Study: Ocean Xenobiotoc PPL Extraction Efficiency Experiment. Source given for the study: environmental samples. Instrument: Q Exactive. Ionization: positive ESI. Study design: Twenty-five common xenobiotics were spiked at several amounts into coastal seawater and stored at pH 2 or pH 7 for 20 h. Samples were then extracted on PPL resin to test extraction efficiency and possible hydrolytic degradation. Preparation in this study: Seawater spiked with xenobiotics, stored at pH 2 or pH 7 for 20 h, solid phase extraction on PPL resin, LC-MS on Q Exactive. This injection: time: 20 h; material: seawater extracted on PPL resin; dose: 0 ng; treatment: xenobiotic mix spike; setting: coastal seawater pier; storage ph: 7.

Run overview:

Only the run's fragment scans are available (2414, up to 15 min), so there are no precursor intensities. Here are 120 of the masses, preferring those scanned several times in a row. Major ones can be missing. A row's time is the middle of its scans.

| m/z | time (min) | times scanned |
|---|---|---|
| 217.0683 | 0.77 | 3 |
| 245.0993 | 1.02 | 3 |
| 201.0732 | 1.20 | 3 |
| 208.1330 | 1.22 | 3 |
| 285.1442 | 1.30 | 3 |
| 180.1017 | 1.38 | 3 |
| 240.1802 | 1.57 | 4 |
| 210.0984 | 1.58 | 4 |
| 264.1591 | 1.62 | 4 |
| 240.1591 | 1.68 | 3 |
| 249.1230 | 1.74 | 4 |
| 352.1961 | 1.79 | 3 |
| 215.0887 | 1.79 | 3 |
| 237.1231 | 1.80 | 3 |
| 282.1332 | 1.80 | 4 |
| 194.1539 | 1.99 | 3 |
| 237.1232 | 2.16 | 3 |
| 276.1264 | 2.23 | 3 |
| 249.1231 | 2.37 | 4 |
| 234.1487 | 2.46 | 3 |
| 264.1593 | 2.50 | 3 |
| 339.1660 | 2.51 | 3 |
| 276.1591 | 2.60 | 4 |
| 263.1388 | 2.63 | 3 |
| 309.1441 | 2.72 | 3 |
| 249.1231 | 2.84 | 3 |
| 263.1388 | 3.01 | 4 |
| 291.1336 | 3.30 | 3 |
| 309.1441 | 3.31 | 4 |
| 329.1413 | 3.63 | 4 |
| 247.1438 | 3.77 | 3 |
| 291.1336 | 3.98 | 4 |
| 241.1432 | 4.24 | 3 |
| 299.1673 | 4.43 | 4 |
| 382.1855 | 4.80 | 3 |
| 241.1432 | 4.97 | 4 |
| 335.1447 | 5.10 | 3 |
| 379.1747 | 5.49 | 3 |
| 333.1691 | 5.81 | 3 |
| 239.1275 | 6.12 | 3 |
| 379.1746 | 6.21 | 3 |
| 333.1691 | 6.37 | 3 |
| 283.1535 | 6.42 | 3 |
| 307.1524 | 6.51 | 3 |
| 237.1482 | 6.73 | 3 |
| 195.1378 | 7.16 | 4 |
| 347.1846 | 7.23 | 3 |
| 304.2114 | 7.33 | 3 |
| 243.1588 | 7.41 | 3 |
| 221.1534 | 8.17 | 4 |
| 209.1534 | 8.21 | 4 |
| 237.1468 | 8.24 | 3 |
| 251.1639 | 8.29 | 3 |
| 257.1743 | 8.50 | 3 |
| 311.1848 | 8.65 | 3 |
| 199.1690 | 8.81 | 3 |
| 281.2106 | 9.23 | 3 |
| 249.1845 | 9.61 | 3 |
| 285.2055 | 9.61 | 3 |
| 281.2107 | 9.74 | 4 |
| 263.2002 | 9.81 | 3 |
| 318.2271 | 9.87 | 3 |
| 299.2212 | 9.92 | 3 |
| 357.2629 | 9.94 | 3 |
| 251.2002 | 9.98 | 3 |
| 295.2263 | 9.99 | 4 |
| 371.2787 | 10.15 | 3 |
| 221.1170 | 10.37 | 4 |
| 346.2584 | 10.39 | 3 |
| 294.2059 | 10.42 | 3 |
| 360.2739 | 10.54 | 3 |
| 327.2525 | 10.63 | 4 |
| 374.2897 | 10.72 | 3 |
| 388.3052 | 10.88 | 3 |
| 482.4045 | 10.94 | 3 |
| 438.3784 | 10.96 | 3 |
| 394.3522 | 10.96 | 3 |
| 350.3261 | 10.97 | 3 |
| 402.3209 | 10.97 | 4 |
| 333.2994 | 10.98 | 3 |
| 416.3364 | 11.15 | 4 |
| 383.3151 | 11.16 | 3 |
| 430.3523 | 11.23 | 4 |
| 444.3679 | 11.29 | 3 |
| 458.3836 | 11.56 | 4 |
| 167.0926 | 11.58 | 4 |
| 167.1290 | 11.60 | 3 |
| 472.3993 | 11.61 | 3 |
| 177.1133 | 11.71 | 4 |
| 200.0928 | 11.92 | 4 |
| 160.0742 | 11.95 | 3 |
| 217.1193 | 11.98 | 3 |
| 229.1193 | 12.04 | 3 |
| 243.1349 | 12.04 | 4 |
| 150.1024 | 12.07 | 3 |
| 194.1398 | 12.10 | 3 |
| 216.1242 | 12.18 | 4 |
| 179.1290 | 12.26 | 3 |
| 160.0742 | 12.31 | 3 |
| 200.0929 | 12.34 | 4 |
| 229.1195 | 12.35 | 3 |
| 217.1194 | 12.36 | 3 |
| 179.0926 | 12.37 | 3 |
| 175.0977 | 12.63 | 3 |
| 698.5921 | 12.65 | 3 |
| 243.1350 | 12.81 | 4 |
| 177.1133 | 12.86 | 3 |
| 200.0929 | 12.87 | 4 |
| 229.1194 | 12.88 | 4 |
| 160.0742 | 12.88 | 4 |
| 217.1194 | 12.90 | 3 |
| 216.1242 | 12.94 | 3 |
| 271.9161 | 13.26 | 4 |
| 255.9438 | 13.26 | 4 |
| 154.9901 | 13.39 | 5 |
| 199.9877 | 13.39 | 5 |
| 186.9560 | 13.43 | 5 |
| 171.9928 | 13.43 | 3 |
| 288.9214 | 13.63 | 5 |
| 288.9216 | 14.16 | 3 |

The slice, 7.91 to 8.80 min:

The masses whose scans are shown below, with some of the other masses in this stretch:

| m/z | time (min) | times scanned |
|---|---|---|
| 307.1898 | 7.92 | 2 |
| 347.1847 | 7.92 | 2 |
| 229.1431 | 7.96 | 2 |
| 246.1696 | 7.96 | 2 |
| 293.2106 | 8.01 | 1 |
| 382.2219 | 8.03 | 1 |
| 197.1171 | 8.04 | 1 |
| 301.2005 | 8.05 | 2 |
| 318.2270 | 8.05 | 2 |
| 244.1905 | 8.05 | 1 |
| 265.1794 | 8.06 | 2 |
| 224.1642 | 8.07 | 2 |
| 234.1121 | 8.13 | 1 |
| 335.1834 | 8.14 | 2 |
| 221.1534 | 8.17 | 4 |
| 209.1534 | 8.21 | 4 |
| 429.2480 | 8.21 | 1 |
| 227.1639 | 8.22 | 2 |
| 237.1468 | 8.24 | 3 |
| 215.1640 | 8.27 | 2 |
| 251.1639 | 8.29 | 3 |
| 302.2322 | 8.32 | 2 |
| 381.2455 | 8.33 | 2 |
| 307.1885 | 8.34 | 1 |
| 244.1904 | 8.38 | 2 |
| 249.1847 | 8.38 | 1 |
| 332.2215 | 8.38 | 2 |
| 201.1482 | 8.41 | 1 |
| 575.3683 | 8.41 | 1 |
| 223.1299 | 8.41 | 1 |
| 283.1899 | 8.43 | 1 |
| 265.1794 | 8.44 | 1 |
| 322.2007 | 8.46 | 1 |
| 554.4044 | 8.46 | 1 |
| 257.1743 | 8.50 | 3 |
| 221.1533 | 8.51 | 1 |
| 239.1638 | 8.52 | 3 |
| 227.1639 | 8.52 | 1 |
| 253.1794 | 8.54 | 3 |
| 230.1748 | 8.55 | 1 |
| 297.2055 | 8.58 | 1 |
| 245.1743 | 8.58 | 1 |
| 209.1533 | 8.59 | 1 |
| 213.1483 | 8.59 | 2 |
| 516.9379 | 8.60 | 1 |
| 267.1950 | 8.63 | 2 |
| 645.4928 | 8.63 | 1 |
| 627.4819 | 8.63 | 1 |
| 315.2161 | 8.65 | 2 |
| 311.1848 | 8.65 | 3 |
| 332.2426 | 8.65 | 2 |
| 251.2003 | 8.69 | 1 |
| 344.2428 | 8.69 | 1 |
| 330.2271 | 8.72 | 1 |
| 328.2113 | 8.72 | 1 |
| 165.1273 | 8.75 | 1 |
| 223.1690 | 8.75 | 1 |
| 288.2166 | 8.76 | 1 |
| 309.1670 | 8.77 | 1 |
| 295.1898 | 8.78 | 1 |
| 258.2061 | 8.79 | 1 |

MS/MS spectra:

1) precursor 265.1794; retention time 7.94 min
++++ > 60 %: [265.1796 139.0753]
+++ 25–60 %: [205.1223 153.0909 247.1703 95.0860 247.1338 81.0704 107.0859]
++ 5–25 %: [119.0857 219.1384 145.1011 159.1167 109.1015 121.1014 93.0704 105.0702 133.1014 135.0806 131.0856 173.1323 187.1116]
Composition C16H25O3+; not identified further. A better scan would help confirm this.
Fragment ions: 265.1796 C16H25O3+ (precursor); 247.1703 C16H23O2+ (H2O lost); 219.1384 C14H19O2+ (C2H6O lost); 205.1223 C13H17O2+ (C3H8O lost); 187.1116 C13H15O+; 173.1323 C13H17+ (C3H8O3 lost); 159.1167 C12H15+; 153.0909 C9H13O2+; 145.1011 C11H13+; 139.0753 C8H11O2+; 135.0806 C9H11O+; 131.0856 C10H11+; 119.0857 C9H11+; 109.1015 C8H13+; 107.0859 C8H11+; 105.0702 C8H9+; 95.0860 C7H11+; 93.0704 C7H9+; 81.0704 C6H9+

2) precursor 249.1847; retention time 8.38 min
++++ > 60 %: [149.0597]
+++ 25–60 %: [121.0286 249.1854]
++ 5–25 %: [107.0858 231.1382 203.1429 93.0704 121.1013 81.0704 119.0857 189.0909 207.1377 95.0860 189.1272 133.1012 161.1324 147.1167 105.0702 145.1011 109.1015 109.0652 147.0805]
Composition C16H25O2+; not identified further.
Fragment ions: 249.1854 C16H25O2+ (precursor); 207.1377 C13H19O2+ (C3H6 lost); 203.1429 C14H19O+ (C2H6O lost); 189.1272 C13H17O+ (C3H8O lost); 161.1324 C12H17+ (C4H8O2 lost); 149.0597 C9H9O2+; 147.1167 C11H15+; 147.0805 C10H11O+; 145.1011 C11H13+; 121.0286 C7H5O2+; 119.0857 C9H11+; 109.1015 C8H13+; 109.0652 C7H9O+; 107.0858 C8H11+; 105.0702 C8H9+; 95.0860 C7H11+; 93.0704 C7H9+; 81.0704 C6H9+

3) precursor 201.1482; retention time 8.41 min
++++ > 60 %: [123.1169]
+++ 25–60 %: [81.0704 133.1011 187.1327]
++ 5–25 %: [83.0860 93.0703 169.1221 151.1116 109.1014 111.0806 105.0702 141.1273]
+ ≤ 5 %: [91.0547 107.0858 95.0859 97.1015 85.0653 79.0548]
Likely formula C11H20O3 ([M+H]+, ion C11H21O3+).
Fragment ions: 187.1327 C10H19O3+ (CH2 lost); 169.1221 C10H17O2+ (CH4O lost); 151.1116 C10H15O+; 141.1273 C9H17O+ (C2H4O2 lost); 123.1169 C9H15+ (C2H6O3 lost); 111.0806 C7H11O+ (C4H10O2 lost); 109.1014 C8H13+ (C3H8O3 lost); 107.0858 C8H11+; 105.0702 C8H9+; 95.0859 C7H11+; 93.0703 C7H9+; 91.0547 C7H7+; 83.0860 C6H11+; 81.0704 C6H9+

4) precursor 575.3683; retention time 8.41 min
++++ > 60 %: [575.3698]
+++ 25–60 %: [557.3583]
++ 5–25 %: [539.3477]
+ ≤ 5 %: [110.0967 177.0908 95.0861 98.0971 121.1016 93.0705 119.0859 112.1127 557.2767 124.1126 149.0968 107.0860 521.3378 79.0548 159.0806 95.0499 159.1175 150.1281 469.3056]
Ion formula probably C32H51N2O7+.
Fragment ions: 575.3698 C32H51N2O7+ (precursor); 557.3583 C32H49N2O6+ (H2O lost); 539.3477 C32H47N2O5+ (2 H2O lost); 177.0908 C11H13O2+; 119.0859 C9H11+; 112.1127 C7H14N+; 110.0967 C7H12N+; 98.0971 C6H12N+; 95.0861 C7H11+; 93.0705 C7H9+

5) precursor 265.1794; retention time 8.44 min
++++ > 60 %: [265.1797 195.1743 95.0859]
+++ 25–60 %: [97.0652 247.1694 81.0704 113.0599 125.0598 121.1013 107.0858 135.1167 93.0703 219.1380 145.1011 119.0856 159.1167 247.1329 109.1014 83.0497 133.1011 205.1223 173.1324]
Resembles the [M+H-H2O]+ spectrum of 2-Methyl-6-methylidene-9-propan-2-yl-11-oxatricyclo[6.2.1.01,5]undecan-8-ol (C=C1CC2(O)OC3(CC2C(C)C)C(C)CCC13, m/z 219.1743); the precursor differs by +CH2O2. (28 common, 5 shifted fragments) Ion formula C16H25O3+. The link is tentative.
Fragment ions: 265.1797 C16H25O3+ (precursor); 247.1694 C16H23O2+ (H2O lost); 219.1380 C14H19O2+ (C2H6O lost); 205.1223 C13H17O2+ (C3H8O lost); 173.1324 C13H17+ (C3H8O3 lost); 159.1167 C12H15+; 145.1011 C11H13+; 135.1167 C10H15+; 125.0598 C7H9O2+; 119.0856 C9H11+; 113.0599 C6H9O2+; 109.1014 C8H13+; 107.0858 C8H11+; 97.0652 C6H9O+; 95.0859 C7H11+; 93.0703 C7H9+; 83.0497 C5H7O+; 81.0704 C6H9+

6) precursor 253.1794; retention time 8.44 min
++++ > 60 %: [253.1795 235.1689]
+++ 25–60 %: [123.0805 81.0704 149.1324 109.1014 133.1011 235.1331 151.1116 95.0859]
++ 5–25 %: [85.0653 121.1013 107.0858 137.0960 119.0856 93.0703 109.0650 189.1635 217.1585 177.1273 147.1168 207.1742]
Composition C15H25O3+; not identified further.
Fragment ions: 253.1795 C15H25O3+ (precursor); 235.1689 C15H23O2+ (H2O lost); 217.1585 C15H21O+ (2 H2O lost); 207.1742 C14H23O+ (CH2O2 lost); 189.1635 C14H21+ (CH2O2 + H2O lost); 177.1273 C12H17O+ (C3H8O2 lost); 151.1116 C10H15O+; 149.1324 C11H17+; 147.1168 C11H15+; 137.0960 C9H13O+; 119.0856 C9H11+; 109.1014 C8H13+; 109.0650 C7H9O+; 107.0858 C8H11+; 95.0859 C7H11+; 93.0703 C7H9+; 85.0653 C5H9O+; 81.0704 C6H9+

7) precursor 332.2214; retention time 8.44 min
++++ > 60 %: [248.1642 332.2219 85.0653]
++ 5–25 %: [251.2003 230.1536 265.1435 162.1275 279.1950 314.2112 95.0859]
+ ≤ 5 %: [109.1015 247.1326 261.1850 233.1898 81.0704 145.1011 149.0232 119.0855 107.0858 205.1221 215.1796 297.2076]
Composition C20H30NO3+; not identified further.
Fragment ions: 332.2219 C20H30NO3+ (precursor); 314.2112 C20H28NO2+ (H2O lost); 251.2003 C16H27O2+ (C4H3NO lost); 248.1642 C15H22NO2+ (C5H8O lost); 230.1536 C15H20NO+; 162.1275 C11H16N+; 109.1015 C8H13+; 95.0859 C7H11+; 85.0653 C5H9O+

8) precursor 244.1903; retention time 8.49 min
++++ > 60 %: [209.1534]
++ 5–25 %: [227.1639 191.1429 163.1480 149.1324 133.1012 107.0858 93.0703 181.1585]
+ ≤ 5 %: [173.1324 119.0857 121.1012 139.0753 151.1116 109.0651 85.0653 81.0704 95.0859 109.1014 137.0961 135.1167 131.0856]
Likely formula C13H22O3 ([M+NH4]+, ion C13H26NO3+).
Fragment ions: 227.1639 C13H23O3+ (NH3 lost); 209.1534 C13H21O2+ (H2O + NH3 lost); 191.1429 C13H19O+ (2 H2O + NH3 lost); 181.1585 C12H21O+ (CH5NO2 lost); 173.1324 C13H17+; 163.1480 C12H19+; 149.1324 C11H17+; 119.0857 C9H11+; 107.0858 C8H11+; 93.0703 C7H9+

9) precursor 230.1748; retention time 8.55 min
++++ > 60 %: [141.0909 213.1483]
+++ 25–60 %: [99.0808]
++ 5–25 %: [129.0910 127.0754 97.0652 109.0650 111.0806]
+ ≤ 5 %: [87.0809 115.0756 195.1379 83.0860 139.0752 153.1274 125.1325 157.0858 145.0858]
Likely formula C12H20O3 ([M+NH4]+, ion C12H24NO3+).
Fragment ions: 213.1483 C12H21O3+ (NH3 lost); 195.1379 C12H19O2+ (H2O + NH3 lost); 141.0909 C8H13O2+ (C4H11NO lost); 129.0910 C7H13O2+; 127.0754 C7H11O2+; 115.0756 C6H11O2+; 111.0806 C7H11O+; 109.0650 C7H9O+; 99.0808 C6H11O+; 97.0652 C6H9O+; 87.0809 C5H11O+

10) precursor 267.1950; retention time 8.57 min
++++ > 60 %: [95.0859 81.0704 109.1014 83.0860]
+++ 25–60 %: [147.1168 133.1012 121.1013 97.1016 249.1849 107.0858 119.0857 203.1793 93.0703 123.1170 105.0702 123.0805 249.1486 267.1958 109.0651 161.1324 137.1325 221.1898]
Composition C16H27O3+; not identified further.
Fragment ions: 267.1958 C16H27O3+ (precursor); 249.1849 C16H25O2+ (H2O lost); 221.1898 C15H25O+ (CH2O2 lost); 203.1793 C15H23+ (CH2O2 + H2O lost); 161.1324 C12H17+; 147.1168 C11H15+; 137.1325 C10H17+; 123.1170 C9H15+; 119.0857 C9H11+; 109.1014 C8H13+; 109.0651 C7H9O+; 107.0858 C8H11+; 105.0702 C8H9+; 97.1016 C7H13+; 95.0859 C7H11+; 93.0703 C7H9+; 83.0860 C6H11+; 81.0704 C6H9+

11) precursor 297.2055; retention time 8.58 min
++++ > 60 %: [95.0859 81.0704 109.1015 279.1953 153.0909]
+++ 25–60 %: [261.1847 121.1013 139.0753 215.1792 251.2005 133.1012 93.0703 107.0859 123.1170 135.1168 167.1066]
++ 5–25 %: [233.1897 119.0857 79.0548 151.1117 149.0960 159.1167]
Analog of Isomuronic acid (CC(=O)CCCCCCCCCCCCCC1OC(=O)C(C)=C1C(=O)O); mass difference -70.0419, -C4H6O. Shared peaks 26, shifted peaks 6. Ion C17H29O4+, neutral C17H28O4. Treat the relationship as a lead only.
Fragment ions: 279.1953 C17H27O3+ (H2O lost); 261.1847 C17H25O2+ (2 H2O lost); 251.2005 C16H27O2+ (CH2O2 lost); 233.1897 C16H25O+ (CH2O2 + H2O lost); 215.1792 C16H23+; 159.1167 C12H15+; 149.0960 C10H13O+; 135.1168 C10H15+; 123.1170 C9H15+; 119.0857 C9H11+; 109.1015 C8H13+; 107.0859 C8H11+; 95.0859 C7H11+; 93.0703 C7H9+; 81.0704 C6H9+; 79.0548 C6H7+

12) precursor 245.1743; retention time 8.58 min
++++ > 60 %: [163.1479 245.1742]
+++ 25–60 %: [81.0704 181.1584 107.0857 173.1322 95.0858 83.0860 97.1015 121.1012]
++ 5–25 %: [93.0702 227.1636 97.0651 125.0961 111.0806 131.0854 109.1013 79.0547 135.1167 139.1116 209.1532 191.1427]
[M+H]+ of C13H24O4; a weak lead is Brassylic acid, O=C(O)CCCCCCCCCCCC(=O)O or something close to it. Likely class: Fatty Acyls.
Fragment ions: 245.1742 C13H25O4+ (precursor); 209.1532 C13H21O2+ (2 H2O lost); 191.1427 C13H19O+ (3 H2O lost); 181.1584 C12H21O+ (CH2O2 + H2O lost); 173.1322 C13H17+; 163.1479 C12H19+; 139.1116 C9H15O+; 135.1167 C10H15+; 131.0854 C10H11+; 125.0961 C8H13O+; 111.0806 C7H11O+; 109.1013 C8H13+; 107.0857 C8H11+; 97.1015 C7H13+; 97.0651 C6H9O+; 95.0858 C7H11+; 93.0702 C7H9+; 83.0860 C6H11+; 81.0704 C6H9+; 79.0547 C6H7+

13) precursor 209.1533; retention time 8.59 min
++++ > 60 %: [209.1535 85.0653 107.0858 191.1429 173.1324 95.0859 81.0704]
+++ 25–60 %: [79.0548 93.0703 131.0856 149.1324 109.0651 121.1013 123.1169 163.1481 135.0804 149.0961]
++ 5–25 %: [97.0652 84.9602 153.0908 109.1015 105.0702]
Appears at about the same time as scan 12, and the two masses fit one molecule, C13H24O4, as [M+H]+ there and [M+H-2H2O]+ here. So this ion is probably C13H21O2+.
Fragment ions: 209.1535 C13H21O2+ (precursor); 191.1429 C13H19O+ (H2O lost); 173.1324 C13H17+ (2 H2O lost); 163.1481 C12H19+ (CH2O2 lost); 153.0908 C9H13O2+ (C4H8 lost); 149.1324 C11H17+ (C2H4O2 lost); 149.0961 C10H13O+ (C3H8O lost); 135.0804 C9H11O+ (C4H10O lost); 131.0856 C10H11+; 123.1169 C9H15+ (C4H6O2 lost); 109.1015 C8H13+; 109.0651 C7H9O+; 107.0858 C8H11+; 105.0702 C8H9+; 97.0652 C6H9O+; 95.0859 C7H11+; 93.0703 C7H9+; 85.0653 C5H9O+; 81.0704 C6H9+; 79.0548 C6H7+

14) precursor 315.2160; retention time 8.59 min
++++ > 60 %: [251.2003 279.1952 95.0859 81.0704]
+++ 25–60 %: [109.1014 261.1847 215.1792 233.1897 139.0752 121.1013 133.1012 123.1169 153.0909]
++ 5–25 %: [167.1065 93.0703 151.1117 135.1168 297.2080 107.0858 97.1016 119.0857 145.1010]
Likely formula C17H30O5 ([M+H]+, ion C17H31O5+). Likely class: Fatty Acyls.
Fragment ions: 279.1952 C17H27O3+ (2 H2O lost); 261.1847 C17H25O2+ (3 H2O lost); 251.2003 C16H27O2+ (CH2O2 + H2O lost); 233.1897 C16H25O+; 215.1792 C16H23+; 167.1065 C10H15O2+; 153.0909 C9H13O2+; 151.1117 C10H15O+; 145.1010 C11H13+; 139.0752 C8H11O2+; 135.1168 C10H15+; 123.1169 C9H15+; 119.0857 C9H11+; 109.1014 C8H13+; 107.0858 C8H11+; 97.1016 C7H13+; 95.0859 C7H11+; 93.0703 C7H9+; 81.0704 C6H9+

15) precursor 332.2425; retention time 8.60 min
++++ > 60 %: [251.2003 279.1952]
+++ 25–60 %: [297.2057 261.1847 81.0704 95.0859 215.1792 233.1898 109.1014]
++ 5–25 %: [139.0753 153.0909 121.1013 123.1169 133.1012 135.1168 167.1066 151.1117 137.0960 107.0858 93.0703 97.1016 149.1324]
Comes out with scan 14, and the two masses fit one molecule, C17H30O5, as [M+H]+ there and [M+NH4]+ here. That would make the ion C17H34NO5+.
Fragment ions: 297.2057 C17H29O4+ (H2O + NH3 lost); 279.1952 C17H27O3+ (2 H2O + NH3 lost); 261.1847 C17H25O2+; 251.2003 C16H27O2+; 233.1898 C16H25O+; 215.1792 C16H23+; 167.1066 C10H15O2+; 153.0909 C9H13O2+; 151.1117 C10H15O+; 149.1324 C11H17+; 139.0753 C8H11O2+; 137.0960 C9H13O+; 135.1168 C10H15+; 123.1169 C9H15+; 109.1014 C8H13+; 107.0858 C8H11+; 97.1016 C7H13+; 95.0859 C7H11+; 93.0703 C7H9+; 81.0704 C6H9+

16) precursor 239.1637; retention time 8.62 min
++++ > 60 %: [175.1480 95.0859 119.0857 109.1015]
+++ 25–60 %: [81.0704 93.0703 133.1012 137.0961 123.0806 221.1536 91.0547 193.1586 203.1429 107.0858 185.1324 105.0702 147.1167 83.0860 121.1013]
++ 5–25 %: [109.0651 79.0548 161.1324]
Level 3: related to the [M+H-H2O]+ ion of Brassylic acid, O=C(O)CCCCCCCCCCCC(=O)O, with +C (+12.0000 Da). (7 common, 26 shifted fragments) Ion formula C14H23O3+. Treat the relationship as a lead only.
Fragment ions: 221.1536 C14H21O2+ (H2O lost); 203.1429 C14H19O+ (2 H2O lost); 193.1586 C13H21O+ (CH2O2 lost); 185.1324 C14H17+ (3 H2O lost); 175.1480 C13H19+ (CH2O2 + H2O lost); 161.1324 C12H17+ (C2H6O3 lost); 147.1167 C11H15+ (C3H8O3 lost); 137.0961 C9H13O+; 119.0857 C9H11+; 109.1015 C8H13+; 109.0651 C7H9O+; 107.0858 C8H11+; 105.0702 C8H9+; 95.0859 C7H11+; 93.0703 C7H9+; 91.0547 C7H7+; 83.0860 C6H11+; 81.0704 C6H9+; 79.0548 C6H7+

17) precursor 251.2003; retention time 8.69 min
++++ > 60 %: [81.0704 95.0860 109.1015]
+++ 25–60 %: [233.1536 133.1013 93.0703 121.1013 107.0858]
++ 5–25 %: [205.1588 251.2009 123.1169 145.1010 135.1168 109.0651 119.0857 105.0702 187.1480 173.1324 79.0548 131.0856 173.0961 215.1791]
Composition C16H27O2+; not identified further.
Fragment ions: 251.2009 C16H27O2+ (precursor); 215.1791 C16H23+ (2 H2O lost); 205.1588 C14H21O+ (C2H6O lost); 187.1480 C14H19+; 173.1324 C13H17+; 135.1168 C10H15+; 131.0856 C10H11+; 123.1169 C9H15+; 119.0857 C9H11+; 109.1015 C8H13+; 109.0651 C7H9O+; 107.0858 C8H11+; 105.0702 C8H9+; 95.0860 C7H11+; 93.0703 C7H9+; 81.0704 C6H9+; 79.0548 C6H7+

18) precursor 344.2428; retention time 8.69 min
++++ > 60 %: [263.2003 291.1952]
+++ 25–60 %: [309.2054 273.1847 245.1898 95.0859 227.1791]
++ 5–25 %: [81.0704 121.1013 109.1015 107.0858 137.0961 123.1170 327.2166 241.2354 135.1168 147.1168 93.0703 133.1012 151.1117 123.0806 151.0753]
Likely formula C18H30O5 ([M+NH4]+, ion C18H34NO5+).
Fragment ions: 327.2166 C18H31O5+ (NH3 lost); 291.1952 C18H27O3+ (2 H2O + NH3 lost); 273.1847 C18H25O2+; 263.2003 C17H27O2+; 245.1898 C17H25O+; 227.1791 C17H23+; 151.1117 C10H15O+; 151.0753 C9H11O2+; 147.1168 C11H15+; 137.0961 C9H13O+; 135.1168 C10H15+; 123.1170 C9H15+; 109.1015 C8H13+; 107.0858 C8H11+; 95.0859 C7H11+; 93.0703 C7H9+; 81.0704 C6H9+

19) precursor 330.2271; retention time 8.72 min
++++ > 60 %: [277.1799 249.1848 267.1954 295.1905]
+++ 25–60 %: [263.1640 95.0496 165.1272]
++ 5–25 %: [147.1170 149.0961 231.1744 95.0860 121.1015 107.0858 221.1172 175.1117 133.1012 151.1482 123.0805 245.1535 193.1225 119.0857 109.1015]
Composition C17H32NO5+; not identified further.
Fragment ions: 295.1905 C17H27O4+ (H2O + NH3 lost); 277.1799 C17H25O3+ (2 H2O + NH3 lost); 267.1954 C16H27O3+ (CH5NO2 lost); 263.1640 C16H23O3+; 249.1848 C16H25O2+; 245.1535 C16H21O2+; 231.1744 C16H23O+; 175.1117 C12H15O+; 165.1272 C11H17O+; 151.1482 C11H19+; 149.0961 C10H13O+; 147.1170 C11H15+; 119.0857 C9H11+; 109.1015 C8H13+; 107.0858 C8H11+; 95.0860 C7H11+; 95.0496 C6H7O+

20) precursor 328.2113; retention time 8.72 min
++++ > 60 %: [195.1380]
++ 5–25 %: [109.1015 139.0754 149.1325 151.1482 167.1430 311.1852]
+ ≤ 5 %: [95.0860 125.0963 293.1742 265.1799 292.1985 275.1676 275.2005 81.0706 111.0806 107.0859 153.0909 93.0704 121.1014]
Composition C17H30NO5+; not identified further.
Fragment ions: 311.1852 C17H27O5+ (NH3 lost); 195.1380 C12H19O2+; 167.1430 C11H19O+; 151.1482 C11H19+; 149.1325 C11H17+; 139.0754 C8H11O2+; 109.1015 C8H13+; 95.0860 C7H11+

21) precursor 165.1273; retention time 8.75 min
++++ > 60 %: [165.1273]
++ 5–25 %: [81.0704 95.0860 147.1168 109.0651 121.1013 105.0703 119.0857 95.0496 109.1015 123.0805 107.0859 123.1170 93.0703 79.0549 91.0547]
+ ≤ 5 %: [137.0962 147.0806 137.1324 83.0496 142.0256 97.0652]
Composition C11H17O+; not identified further.
Fragment ions: 165.1273 C11H17O+ (precursor); 147.1168 C11H15+ (H2O lost); 137.1324 C10H17+ (CO lost); 137.0962 C9H13O+ (C2H4 lost); 123.1170 C9H15+ (C2H2O lost); 119.0857 C9H11+ (C2H6O lost); 109.1015 C8H13+ (C3H4O lost); 109.0651 C7H9O+ (C4H8 lost); 107.0859 C8H11+ (C3H6O lost); 105.0703 C8H9+ (C3H8O lost); 97.0652 C6H9O+ (C5H8 lost); 95.0860 C7H11+ (C4H6O lost); 95.0496 C6H7O+ (C5H10 lost); 93.0703 C7H9+ (C4H8O lost); 91.0547 C7H7+ (C4H10O lost); 83.0496 C5H7O+ (C6H10 lost); 81.0704 C6H9+ (C5H8O lost); 79.0549 C6H7+ (C5H10O lost)

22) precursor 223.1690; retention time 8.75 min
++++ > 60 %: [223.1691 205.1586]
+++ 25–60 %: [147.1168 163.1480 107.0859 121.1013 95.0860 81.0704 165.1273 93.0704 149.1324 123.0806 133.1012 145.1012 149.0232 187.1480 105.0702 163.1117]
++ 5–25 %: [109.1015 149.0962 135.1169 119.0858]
Composition C14H23O2+; not identified further.
Fragment ions: 223.1691 C14H23O2+ (precursor); 205.1586 C14H21O+ (H2O lost); 187.1480 C14H19+ (2 H2O lost); 165.1273 C11H17O+ (C3H6O lost); 163.1480 C12H19+ (C2H4O2 lost); 163.1117 C11H15O+ (C3H8O lost); 149.1324 C11H17+ (C3H6O2 lost); 149.0962 C10H13O+ (C4H10O lost); 147.1168 C11H15+ (C3H8O2 lost); 145.1012 C11H13+; 135.1169 C10H15+ (C4H8O2 lost); 119.0858 C9H11+; 109.1015 C8H13+; 107.0859 C8H11+; 105.0702 C8H9+; 95.0860 C7H11+; 93.0704 C7H9+; 81.0704 C6H9+

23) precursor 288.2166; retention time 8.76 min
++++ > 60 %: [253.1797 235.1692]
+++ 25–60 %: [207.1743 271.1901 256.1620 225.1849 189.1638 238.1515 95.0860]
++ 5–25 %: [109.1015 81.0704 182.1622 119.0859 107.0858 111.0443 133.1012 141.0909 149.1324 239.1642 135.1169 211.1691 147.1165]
Likely formula C15H26O4 ([M+NH4]+, ion C15H30NO4+).
Fragment ions: 271.1901 C15H27O4+ (NH3 lost); 253.1797 C15H25O3+ (H2O + NH3 lost); 239.1642 C14H23O3+; 235.1692 C15H23O2+ (2 H2O + NH3 lost); 225.1849 C14H25O2+ (CH5NO2 lost); 211.1691 C13H23O2+ (C2H7NO2 lost); 207.1743 C14H23O+; 189.1638 C14H21+; 149.1324 C11H17+; 147.1165 C11H15+; 141.0909 C8H13O2+; 135.1169 C10H15+; 119.0859 C9H11+; 111.0443 C6H7O2+; 109.1015 C8H13+; 107.0858 C8H11+; 95.0860 C7H11+; 81.0704 C6H9+

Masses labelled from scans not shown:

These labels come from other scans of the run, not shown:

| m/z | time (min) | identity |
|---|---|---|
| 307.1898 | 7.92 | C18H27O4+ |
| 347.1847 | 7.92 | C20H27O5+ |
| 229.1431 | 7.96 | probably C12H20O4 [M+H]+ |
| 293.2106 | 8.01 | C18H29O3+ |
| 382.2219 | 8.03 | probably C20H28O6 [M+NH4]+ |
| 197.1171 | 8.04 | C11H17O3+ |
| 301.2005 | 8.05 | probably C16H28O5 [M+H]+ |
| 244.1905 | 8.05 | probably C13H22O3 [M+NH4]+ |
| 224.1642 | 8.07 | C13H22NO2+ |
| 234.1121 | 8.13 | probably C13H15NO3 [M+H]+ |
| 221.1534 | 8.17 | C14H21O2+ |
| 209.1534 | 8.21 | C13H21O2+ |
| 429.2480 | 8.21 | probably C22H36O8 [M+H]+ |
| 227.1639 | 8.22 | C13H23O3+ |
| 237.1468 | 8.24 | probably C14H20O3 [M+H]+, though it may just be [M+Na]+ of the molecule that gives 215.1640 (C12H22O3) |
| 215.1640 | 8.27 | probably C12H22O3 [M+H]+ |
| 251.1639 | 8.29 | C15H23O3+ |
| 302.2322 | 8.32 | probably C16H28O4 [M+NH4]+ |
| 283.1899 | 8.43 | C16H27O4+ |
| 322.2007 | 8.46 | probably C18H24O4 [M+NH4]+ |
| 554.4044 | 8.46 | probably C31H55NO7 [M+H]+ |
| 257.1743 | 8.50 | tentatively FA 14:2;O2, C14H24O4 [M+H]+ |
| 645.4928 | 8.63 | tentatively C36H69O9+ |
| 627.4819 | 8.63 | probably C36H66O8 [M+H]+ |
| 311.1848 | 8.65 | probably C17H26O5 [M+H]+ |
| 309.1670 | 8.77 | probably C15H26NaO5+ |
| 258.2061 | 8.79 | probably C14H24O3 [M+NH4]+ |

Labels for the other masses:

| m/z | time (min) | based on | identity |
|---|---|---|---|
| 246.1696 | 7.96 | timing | probably [M+NH4]+ of the molecule that gives 229.1431 (C12H20O4) |
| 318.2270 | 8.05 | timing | probably [M+NH4]+ of the molecule that gives 301.2005 (C16H28O5) |
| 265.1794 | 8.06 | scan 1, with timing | probably [M+H-2H2O]+ of the molecule that gives 301.2005 (C16H28O5) |
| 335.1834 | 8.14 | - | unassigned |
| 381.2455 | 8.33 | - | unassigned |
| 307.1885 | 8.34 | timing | probably [M+Na]+ of the molecule that gives 302.2322 (C16H28O4) |
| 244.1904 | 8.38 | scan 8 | probably C13H22O3 [M+NH4]+ |
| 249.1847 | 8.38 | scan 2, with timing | probably [M+H-2H2O]+ of the molecule that gives 302.2322 (C16H28O4) |
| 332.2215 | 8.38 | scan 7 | C20H30NO3+ |
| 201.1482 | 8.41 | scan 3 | probably C11H20O3 [M+H]+ |
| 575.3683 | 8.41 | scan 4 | tentatively C32H51N2O7+ |
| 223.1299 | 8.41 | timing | probably [M+Na]+ of the molecule that gives 201.1482 (C11H20O3) |
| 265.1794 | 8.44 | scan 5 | C16H25O3+ |
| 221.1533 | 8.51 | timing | probably [M+H-2H2O]+ of the molecule that gives 257.1743 (tentatively FA 14:2;O2) |
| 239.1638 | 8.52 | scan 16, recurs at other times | C14H23O3+ (perhaps background, or a peak's tail) |
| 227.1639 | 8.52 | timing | probably [M+H-H2O]+ of the molecule that gives 245.1743 (tentatively Brassylic acid or an isomer), usually a lab contaminant |
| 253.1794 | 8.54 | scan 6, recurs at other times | C15H25O3+ (perhaps background, or a peak's tail) |
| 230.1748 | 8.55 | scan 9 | probably C12H20O3 [M+NH4]+ |
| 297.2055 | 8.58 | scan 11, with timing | probably [M+H-H2O]+ of the molecule that gives 315.2161 (C17H30O5) |
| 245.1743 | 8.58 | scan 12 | tentatively Brassylic acid or an isomer, C13H24O4 [M+H]+, usually a lab contaminant |
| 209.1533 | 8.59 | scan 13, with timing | probably [M+H-2H2O]+ of the molecule that gives 245.1743 (tentatively Brassylic acid or an isomer), usually a lab contaminant |
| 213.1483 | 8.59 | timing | probably [M+H]+ of the molecule that gives 230.1748 (C12H20O3) |
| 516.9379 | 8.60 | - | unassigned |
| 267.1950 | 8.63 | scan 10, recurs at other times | C16H27O3+ (perhaps background, or a peak's tail) |
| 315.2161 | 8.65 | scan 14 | probably C17H30O5 [M+H]+ |
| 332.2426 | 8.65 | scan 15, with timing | probably [M+NH4]+ of the molecule that gives 315.2161 (C17H30O5) |
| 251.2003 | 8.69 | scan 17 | C16H27O2+ |
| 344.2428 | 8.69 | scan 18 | probably C18H30O5 [M+NH4]+ |
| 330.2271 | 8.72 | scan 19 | C17H32NO5+ |
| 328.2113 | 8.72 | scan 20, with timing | probably [M+NH4]+ of the molecule that gives 311.1848 (C17H26O5) |
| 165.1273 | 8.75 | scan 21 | C11H17O+ |
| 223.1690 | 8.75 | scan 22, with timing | probably [M+H-H2O]+ of the molecule that gives 258.2061 (C14H24O3) |
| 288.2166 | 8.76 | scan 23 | probably C15H26O4 [M+NH4]+ |
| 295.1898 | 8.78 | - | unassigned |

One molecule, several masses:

- At 7.96 min, 2 masses probably come from one molecule, C12H20O4: 229.1431 [M+H]+ and 246.1696 [M+NH4]+.
- At 8.05 min, 3 masses probably come from one molecule, C16H28O5: 301.2005 [M+H]+, 318.2270 [M+NH4]+ and 265.1794 [M+H-2H2O]+.
- At 8.32 min, 3 masses probably come from one molecule, C16H28O4: 302.2322 [M+NH4]+, 307.1885 [M+Na]+ and 249.1847 [M+H-2H2O]+.
- At 8.41 min, 2 masses probably come from one molecule, C11H20O3: 201.1482 [M+H]+ and 223.1299 [M+Na]+.
- At 8.50 min, 2 masses probably come from one molecule, tentatively FA 14:2;O2 (C14H24O4): 257.1743 [M+H]+ and 221.1533 [M+H-2H2O]+.
- At 8.55 min, 2 masses probably come from one molecule, C12H20O3: 230.1748 [M+NH4]+ and 213.1483 [M+H]+.
- At 8.58 min, 3 masses probably come from one molecule, tentatively Brassylic acid or an isomer (C13H24O4), usually a lab contaminant: 245.1743 [M+H]+, 227.1639 [M+H-H2O]+ and 209.1533 [M+H-2H2O]+.
- At 8.65 min, 3 masses probably come from one molecule, C17H30O5: 315.2161 [M+H]+, 332.2426 [M+NH4]+ and 297.2055 [M+H-H2O]+.
- At 8.65 min, 2 masses probably come from one molecule, C17H26O5: 311.1848 [M+H]+ and 328.2113 [M+NH4]+.
- At 8.79 min, 2 masses probably come from one molecule, C14H24O3: 258.2061 [M+NH4]+ and 223.1690 [M+H-H2O]+.